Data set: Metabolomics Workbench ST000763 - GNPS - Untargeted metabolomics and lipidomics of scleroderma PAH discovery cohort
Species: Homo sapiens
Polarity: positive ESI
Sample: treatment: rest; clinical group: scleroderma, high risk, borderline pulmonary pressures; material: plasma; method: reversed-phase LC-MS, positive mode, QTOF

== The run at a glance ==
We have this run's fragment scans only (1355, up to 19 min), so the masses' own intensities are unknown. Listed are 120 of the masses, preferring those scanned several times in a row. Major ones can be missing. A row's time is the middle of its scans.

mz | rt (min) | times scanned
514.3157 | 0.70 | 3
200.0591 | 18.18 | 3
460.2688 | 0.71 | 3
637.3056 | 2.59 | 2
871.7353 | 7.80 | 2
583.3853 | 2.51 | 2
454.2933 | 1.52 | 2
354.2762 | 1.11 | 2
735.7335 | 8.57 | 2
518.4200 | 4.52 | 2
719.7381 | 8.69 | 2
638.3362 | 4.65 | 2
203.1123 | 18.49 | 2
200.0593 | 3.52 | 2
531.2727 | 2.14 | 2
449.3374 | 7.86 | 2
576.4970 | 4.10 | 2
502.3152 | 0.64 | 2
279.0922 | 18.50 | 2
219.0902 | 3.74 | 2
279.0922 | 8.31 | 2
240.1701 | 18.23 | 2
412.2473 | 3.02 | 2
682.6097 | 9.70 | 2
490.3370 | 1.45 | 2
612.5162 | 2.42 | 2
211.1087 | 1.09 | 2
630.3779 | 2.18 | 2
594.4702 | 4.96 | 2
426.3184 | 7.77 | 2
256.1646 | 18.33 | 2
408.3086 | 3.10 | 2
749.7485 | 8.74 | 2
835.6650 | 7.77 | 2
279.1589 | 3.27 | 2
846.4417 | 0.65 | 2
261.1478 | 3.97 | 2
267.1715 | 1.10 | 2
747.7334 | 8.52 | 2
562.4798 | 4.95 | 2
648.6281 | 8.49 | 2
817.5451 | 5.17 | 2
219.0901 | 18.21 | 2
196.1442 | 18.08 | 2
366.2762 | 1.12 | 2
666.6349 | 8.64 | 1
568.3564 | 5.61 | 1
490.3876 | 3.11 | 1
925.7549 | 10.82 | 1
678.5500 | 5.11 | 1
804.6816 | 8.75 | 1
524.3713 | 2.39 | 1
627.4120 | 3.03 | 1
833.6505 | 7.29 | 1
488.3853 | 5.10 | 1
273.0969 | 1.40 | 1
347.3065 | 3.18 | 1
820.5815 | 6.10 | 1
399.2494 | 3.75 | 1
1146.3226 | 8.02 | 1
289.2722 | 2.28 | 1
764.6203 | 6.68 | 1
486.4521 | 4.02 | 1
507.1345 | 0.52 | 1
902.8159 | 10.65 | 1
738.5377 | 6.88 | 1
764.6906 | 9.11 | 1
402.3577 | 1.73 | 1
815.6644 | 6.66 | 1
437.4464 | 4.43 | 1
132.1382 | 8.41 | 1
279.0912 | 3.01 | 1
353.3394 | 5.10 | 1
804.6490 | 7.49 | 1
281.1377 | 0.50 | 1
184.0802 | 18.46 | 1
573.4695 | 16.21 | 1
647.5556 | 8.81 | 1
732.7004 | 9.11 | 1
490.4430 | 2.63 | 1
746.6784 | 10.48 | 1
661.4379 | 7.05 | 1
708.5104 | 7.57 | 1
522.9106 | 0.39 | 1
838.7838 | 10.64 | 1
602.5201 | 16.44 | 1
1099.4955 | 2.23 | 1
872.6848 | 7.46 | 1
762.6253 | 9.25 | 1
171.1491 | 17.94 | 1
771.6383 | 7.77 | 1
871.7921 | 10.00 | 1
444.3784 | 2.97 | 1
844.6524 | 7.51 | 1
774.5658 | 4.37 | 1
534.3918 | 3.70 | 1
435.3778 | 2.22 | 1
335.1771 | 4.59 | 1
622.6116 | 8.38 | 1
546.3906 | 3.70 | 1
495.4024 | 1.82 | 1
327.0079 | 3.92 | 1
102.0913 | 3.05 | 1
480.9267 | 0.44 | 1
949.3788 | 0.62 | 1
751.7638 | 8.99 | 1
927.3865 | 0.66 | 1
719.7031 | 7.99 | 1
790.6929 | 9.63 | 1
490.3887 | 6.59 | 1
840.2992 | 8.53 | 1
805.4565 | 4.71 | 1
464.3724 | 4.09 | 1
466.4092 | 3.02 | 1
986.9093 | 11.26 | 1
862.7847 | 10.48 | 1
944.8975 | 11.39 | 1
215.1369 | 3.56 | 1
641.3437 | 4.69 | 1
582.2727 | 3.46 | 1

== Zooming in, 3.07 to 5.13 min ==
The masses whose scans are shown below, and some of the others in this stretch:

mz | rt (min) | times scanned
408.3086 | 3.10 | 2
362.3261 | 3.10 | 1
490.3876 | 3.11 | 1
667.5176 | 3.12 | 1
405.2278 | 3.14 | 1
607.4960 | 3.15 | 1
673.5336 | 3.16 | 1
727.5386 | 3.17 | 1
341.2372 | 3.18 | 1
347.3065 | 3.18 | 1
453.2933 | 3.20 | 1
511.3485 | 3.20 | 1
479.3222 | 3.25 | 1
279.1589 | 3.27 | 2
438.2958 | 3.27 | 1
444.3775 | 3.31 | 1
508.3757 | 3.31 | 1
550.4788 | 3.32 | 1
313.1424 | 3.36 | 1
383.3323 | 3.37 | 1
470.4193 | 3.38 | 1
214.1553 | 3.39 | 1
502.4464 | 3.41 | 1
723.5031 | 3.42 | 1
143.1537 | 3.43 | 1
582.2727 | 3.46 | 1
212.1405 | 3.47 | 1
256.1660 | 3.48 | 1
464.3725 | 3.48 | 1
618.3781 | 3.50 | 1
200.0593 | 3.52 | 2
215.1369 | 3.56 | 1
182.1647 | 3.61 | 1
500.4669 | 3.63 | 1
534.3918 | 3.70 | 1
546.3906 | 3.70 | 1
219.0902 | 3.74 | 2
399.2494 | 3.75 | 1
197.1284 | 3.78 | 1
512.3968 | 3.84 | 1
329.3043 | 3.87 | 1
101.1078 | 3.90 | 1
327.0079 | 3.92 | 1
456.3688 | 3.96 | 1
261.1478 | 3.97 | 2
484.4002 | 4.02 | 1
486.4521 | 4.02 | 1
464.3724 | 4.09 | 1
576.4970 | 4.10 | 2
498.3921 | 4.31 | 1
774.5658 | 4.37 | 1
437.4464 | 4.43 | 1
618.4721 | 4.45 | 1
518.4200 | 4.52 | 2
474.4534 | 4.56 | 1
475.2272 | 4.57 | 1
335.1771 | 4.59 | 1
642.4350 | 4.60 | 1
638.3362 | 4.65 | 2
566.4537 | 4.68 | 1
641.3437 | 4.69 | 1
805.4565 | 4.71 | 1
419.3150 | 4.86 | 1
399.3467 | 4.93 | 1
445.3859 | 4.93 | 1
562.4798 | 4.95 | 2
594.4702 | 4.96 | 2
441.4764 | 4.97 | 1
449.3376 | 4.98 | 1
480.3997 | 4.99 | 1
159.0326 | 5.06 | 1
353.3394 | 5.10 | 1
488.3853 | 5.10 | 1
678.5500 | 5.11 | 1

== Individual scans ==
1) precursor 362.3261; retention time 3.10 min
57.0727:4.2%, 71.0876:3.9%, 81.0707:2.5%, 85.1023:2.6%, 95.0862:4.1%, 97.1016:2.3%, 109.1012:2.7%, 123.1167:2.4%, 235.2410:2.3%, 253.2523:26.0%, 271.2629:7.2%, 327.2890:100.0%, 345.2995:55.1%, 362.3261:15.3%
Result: Probably MG 17:0, C20H40O4, as [M+NH4]+. (p = 0.83).
Annotated peaks:
  95.0862 C7H11+
  253.2523 C17H33O+
  271.2629 C17H35O2+ (loss of C3H9NO2)
  327.2890 C20H39O3+ (loss of H2O + NH3)
  345.2995 C20H41O4+ (loss of NH3)
  362.3261 C20H44NO4+ precursor

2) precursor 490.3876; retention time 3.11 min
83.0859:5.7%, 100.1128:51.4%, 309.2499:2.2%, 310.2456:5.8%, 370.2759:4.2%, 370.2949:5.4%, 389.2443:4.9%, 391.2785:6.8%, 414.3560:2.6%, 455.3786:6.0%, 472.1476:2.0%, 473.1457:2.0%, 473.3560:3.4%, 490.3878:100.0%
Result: Best ion formula, uncertain: C30H52NO4+. (p = 0.66).
Annotated peaks:
  83.0859 C6H11+
  100.1128 C6H14N+
  370.2949 C21H40NO4+
  414.3560 C24H48NO4+ (loss of C6H4)
  455.3786 C30H49NO2+•
  490.3878 C30H52NO4+ precursor

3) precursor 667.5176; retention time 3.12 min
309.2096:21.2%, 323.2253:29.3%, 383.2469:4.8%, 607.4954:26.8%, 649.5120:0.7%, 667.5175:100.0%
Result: Losses from the precursor: C2H4O2 to 607.4954. Candidate ion formulas, none certain: C36H77O6P2+ 0.18. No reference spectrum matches.

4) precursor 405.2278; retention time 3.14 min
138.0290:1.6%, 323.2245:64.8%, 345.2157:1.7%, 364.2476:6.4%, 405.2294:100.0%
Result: Candidate ion formulas, none certain: C24H29N4O2+ 0.18. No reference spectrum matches.

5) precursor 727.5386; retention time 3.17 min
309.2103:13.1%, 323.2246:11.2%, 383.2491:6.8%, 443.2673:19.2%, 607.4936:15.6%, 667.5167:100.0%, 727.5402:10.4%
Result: Losses from the precursor: C2H4O2 to 667.5167. Candidate ion formulas, none certain: C40H76N2O7P+ 0.22; C38H81O8P2+ 0.14. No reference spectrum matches.

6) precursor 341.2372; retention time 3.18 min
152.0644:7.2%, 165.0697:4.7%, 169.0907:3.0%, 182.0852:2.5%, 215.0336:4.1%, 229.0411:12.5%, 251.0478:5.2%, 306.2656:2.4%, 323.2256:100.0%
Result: Probably not a sample metabolite as such: calcium adduct ion, CaC18H37O3+. (p = 0.53)

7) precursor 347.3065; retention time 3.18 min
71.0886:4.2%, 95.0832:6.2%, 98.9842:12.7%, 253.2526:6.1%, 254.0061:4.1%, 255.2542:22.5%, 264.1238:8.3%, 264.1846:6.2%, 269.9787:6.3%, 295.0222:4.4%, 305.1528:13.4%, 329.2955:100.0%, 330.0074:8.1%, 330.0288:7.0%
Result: Best ion formula, uncertain: C20H44O2P+. A better scan would help confirm this. (p = 0.69).
Structure candidates for C20H43O2P [M+H]+, most likely first:
  didecylphosphinic acid, CCCCCCCCCCP(=O)(O)CCCCCCCCCC: 24%
  not listed: 76%

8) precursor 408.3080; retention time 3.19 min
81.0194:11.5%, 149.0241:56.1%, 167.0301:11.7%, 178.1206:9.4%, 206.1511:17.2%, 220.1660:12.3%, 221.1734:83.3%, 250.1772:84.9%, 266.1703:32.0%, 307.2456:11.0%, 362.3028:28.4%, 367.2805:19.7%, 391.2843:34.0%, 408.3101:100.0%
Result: Best ion formula, uncertain: C24H42NO4+. A better scan would help confirm this.

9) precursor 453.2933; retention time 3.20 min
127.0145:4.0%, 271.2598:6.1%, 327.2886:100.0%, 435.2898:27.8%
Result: Likely formula C22H45O7P ([M+H]+, ion C22H46O7P+). (p = 0.77). Likely class: Glycerophospholipids.
Structure candidates for C22H45O7P [M+H]+, most likely first:
  CCCCCCCCCCCCCCCCC(=O)OCC(O)COP(=O)(O)OCC (in silico): 5%
  CCCCCCCCCCCCCCCCC(=O)OCC(O)COP(=O)(OC)OC (in silico): 5%
  not listed: 90%
Annotated peaks:
  327.2886 C20H39O3+
  435.2898 C22H44O6P+ (loss of H2O)

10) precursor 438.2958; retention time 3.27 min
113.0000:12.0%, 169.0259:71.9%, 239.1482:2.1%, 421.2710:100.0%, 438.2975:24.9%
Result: Losses from the precursor: NH3 to 421.2710. Candidate ion formulas, none certain: C21H45NO6P+ 0.63. If C21H45NO6P+: fragment formulas: 421.2710 C21H42O6P+, 169.0259 C4H10O5P+, 113.0000 CH6O4P+. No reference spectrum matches.

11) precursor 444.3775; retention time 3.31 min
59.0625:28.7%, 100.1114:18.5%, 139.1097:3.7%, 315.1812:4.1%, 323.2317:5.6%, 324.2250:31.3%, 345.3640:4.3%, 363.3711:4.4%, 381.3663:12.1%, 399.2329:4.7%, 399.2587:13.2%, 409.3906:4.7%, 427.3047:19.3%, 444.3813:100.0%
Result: Small ions: 100.1114 C6H14N+. Formula: undetermined. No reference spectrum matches.

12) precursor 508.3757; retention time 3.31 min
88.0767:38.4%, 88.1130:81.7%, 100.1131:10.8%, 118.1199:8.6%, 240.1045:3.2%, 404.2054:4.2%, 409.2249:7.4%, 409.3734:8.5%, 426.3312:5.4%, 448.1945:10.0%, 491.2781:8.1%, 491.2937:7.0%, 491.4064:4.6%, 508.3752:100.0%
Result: Best ion formula, uncertain: C28H55KNO4+. Another ion of the same compound would help confirm this. (p = 0.78).
Annotated peaks:
  88.0767 C4H10NO+
  88.1130 C5H14N+
  100.1131 C6H14N+
  508.3752 C28H55KNO4+ precursor

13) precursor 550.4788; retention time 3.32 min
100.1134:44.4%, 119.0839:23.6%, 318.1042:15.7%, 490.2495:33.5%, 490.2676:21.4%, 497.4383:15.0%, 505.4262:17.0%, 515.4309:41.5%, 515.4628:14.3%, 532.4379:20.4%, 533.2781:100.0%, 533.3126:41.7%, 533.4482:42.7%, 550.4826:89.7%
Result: Best ion formula, uncertain: C34H64NO4+. A better scan would help confirm this.

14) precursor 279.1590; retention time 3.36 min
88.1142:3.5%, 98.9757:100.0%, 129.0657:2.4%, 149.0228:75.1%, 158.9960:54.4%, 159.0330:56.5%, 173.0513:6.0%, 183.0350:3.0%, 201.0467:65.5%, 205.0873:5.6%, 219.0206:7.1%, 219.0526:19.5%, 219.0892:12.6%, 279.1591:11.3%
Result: Best ion formula, uncertain: C16H23O4+. Possibly formed in the source. Much of the strong signal is not assigned to this ion.

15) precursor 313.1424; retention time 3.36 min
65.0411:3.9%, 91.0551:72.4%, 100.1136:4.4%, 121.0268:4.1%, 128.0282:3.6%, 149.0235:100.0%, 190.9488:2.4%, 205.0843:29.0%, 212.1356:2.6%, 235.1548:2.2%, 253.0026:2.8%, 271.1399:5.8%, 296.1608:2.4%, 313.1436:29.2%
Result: Likely Benzyl butyl phthalate, CCCCOC(=O)c1ccccc1C(=O)OCc1ccccc1 or a close isomer (C19H20O4, [M+H]+). (p = 0.80). Likely class: Benzene and substituted derivatives. A better scan would help confirm this.
Annotated peaks:
  91.0551 C7H7+
  149.0235 C8H5O3+
  313.1436 C19H21O4+ precursor

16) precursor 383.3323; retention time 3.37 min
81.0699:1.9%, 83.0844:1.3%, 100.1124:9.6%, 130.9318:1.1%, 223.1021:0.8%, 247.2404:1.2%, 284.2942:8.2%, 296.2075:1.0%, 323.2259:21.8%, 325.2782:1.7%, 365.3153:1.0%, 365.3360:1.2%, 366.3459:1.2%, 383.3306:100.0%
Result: Small ions: 100.1124 C6H14N+, 81.0699 C6H9+. Formula: undetermined. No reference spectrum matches.

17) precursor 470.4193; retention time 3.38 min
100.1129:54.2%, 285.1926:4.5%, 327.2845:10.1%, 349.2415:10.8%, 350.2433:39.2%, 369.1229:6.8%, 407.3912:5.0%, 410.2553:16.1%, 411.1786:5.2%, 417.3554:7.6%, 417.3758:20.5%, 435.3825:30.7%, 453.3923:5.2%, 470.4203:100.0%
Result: The ion is C28H56NO4+. A better scan would help confirm this.

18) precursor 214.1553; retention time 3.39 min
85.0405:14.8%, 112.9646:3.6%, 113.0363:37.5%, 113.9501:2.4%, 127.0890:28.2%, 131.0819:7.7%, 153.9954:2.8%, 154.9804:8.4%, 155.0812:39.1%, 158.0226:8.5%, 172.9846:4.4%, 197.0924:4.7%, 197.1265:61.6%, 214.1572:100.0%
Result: Losses from the precursor: C3H9N to 155.0812. Small ions: 85.0405 C3H5N2O+. Formula: undetermined. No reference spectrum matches.

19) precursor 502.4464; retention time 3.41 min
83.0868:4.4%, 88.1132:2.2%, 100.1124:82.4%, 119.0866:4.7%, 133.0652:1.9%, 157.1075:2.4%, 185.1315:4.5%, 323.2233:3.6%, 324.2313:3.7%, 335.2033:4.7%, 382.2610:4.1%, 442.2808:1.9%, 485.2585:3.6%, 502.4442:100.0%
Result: Small ions: 100.1124 C6H14N+. Candidate ion formulas, none certain: C29H60NO5+ 0.38. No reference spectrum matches.

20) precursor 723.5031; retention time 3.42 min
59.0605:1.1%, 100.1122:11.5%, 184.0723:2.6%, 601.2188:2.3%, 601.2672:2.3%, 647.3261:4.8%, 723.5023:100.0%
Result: Small ions: 100.1122 C6H14N+, 59.0605 C2H7N2+. Formula: undetermined. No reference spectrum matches.

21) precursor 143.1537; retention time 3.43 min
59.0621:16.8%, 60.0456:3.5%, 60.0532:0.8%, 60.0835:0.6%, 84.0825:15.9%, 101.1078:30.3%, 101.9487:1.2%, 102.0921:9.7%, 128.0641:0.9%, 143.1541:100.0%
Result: Best ion formula, uncertain: C8H19N2+. A better scan would help confirm this.

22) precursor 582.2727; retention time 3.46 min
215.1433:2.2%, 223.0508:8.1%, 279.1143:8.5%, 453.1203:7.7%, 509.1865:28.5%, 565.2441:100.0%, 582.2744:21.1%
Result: Best ion formula, uncertain: C29H46NO7P2+.

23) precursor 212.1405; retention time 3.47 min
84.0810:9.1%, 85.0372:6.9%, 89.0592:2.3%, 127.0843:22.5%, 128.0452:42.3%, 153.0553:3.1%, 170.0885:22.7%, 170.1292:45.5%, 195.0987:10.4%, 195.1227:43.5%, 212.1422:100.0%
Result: Losses from the precursor: C2H2O to 170.1292. Small ions: 89.0592 C4H9O2+, 84.0810 C5H10N+. Possible markers: 84.0810 (lysine or pipecolate immonium). Formula: undetermined. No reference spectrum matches.

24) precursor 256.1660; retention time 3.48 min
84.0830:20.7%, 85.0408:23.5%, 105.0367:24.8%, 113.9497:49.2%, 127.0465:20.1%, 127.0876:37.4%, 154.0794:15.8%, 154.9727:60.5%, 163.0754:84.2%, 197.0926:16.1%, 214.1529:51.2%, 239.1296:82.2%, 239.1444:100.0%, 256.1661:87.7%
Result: Best ion formula, uncertain: C12H22N3O3+. A better scan would help confirm this.

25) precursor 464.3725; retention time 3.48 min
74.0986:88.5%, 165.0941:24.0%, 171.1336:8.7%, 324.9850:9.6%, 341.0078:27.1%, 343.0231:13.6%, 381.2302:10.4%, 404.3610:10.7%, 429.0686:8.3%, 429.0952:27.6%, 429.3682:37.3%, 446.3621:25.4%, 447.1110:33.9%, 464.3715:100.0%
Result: Best ion formula, uncertain: C28H50NO4+. A better scan would help confirm this. Much of the strong signal is not assigned to this ion.

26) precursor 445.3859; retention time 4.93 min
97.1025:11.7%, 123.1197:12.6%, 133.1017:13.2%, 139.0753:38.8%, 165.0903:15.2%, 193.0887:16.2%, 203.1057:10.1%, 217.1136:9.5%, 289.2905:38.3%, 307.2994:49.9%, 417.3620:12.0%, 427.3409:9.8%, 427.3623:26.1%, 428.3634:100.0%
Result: Small ions: 133.1017 C10H13+. Formula: undetermined. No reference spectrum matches.

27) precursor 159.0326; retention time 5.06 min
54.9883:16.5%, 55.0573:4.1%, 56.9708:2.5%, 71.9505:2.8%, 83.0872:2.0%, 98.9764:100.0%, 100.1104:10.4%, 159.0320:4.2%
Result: Likely inorganic or metal-containing ion. (p = 0.80)

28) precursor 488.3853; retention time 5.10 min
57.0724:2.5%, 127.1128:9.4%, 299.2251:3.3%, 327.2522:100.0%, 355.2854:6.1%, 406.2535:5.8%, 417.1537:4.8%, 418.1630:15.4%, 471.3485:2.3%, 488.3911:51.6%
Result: Small ions: 127.1128 C8H15O+. Candidate ion formulas, none certain: C27H55NO4P+ 0.20. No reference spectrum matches.

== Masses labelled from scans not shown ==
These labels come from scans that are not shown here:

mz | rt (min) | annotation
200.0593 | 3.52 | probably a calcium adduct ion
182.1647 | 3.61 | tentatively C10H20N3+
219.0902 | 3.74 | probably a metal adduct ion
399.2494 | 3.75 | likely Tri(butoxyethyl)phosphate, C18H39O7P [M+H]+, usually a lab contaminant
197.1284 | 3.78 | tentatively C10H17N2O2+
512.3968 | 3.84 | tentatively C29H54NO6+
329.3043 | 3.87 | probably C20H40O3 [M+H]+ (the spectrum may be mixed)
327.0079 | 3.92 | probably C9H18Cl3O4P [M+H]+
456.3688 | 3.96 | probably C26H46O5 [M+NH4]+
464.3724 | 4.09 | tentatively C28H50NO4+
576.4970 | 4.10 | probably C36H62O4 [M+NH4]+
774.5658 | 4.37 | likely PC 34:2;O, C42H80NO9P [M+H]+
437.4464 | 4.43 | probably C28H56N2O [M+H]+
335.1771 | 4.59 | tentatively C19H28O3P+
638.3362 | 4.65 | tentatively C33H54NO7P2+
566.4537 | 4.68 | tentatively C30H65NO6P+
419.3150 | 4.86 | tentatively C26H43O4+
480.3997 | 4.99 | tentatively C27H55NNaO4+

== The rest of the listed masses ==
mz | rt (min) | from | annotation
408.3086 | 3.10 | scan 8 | tentatively C24H42NO4+
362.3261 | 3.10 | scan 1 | likely MG 17:0, C20H40O4 [M+NH4]+
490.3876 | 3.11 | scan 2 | tentatively C30H52NO4+
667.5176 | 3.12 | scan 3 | no label
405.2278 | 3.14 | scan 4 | no label
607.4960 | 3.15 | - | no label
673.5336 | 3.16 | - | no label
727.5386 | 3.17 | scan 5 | no label
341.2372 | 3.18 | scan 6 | probably a calcium adduct ion
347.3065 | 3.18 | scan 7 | tentatively C20H44O2P+
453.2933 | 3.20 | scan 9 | probably C22H45O7P [M+H]+
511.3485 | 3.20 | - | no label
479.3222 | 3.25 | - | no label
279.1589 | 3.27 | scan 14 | tentatively C16H23O4+ (the spectrum may be mixed)
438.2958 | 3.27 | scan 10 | no label
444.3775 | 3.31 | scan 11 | no label
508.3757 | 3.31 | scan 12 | tentatively C28H55KNO4+
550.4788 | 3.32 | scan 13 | tentatively C34H64NO4+
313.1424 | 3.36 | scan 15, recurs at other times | likely Benzyl butyl phthalate or an isomer, C19H20O4 [M+H]+, usually a lab contaminant (perhaps background, or a peak's tail)
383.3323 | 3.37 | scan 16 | no label
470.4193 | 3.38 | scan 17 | probably C28H56NO4+
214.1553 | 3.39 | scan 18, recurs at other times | no label (perhaps background, or a peak's tail)
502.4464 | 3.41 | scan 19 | no label
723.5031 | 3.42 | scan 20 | no label
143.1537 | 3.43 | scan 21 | tentatively C8H19N2+
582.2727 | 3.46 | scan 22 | tentatively C29H46NO7P2+
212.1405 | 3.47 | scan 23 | no label
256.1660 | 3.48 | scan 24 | tentatively C12H22N3O3+
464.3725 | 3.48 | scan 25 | tentatively C28H50NO4+ (the spectrum may be mixed)
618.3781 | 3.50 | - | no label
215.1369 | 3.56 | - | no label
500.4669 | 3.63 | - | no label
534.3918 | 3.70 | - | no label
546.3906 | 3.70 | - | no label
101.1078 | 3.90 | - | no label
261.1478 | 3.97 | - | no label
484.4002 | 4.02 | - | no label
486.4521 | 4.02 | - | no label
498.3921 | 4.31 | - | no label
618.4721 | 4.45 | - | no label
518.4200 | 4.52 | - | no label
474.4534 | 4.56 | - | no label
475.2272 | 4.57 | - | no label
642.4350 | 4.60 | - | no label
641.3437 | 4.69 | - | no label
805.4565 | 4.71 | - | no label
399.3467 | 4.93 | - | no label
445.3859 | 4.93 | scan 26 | no label
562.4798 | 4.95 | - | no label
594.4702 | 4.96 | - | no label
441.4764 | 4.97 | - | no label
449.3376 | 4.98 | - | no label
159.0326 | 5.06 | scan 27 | probably an inorganic or metal-containing ion
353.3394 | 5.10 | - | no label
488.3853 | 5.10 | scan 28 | no label
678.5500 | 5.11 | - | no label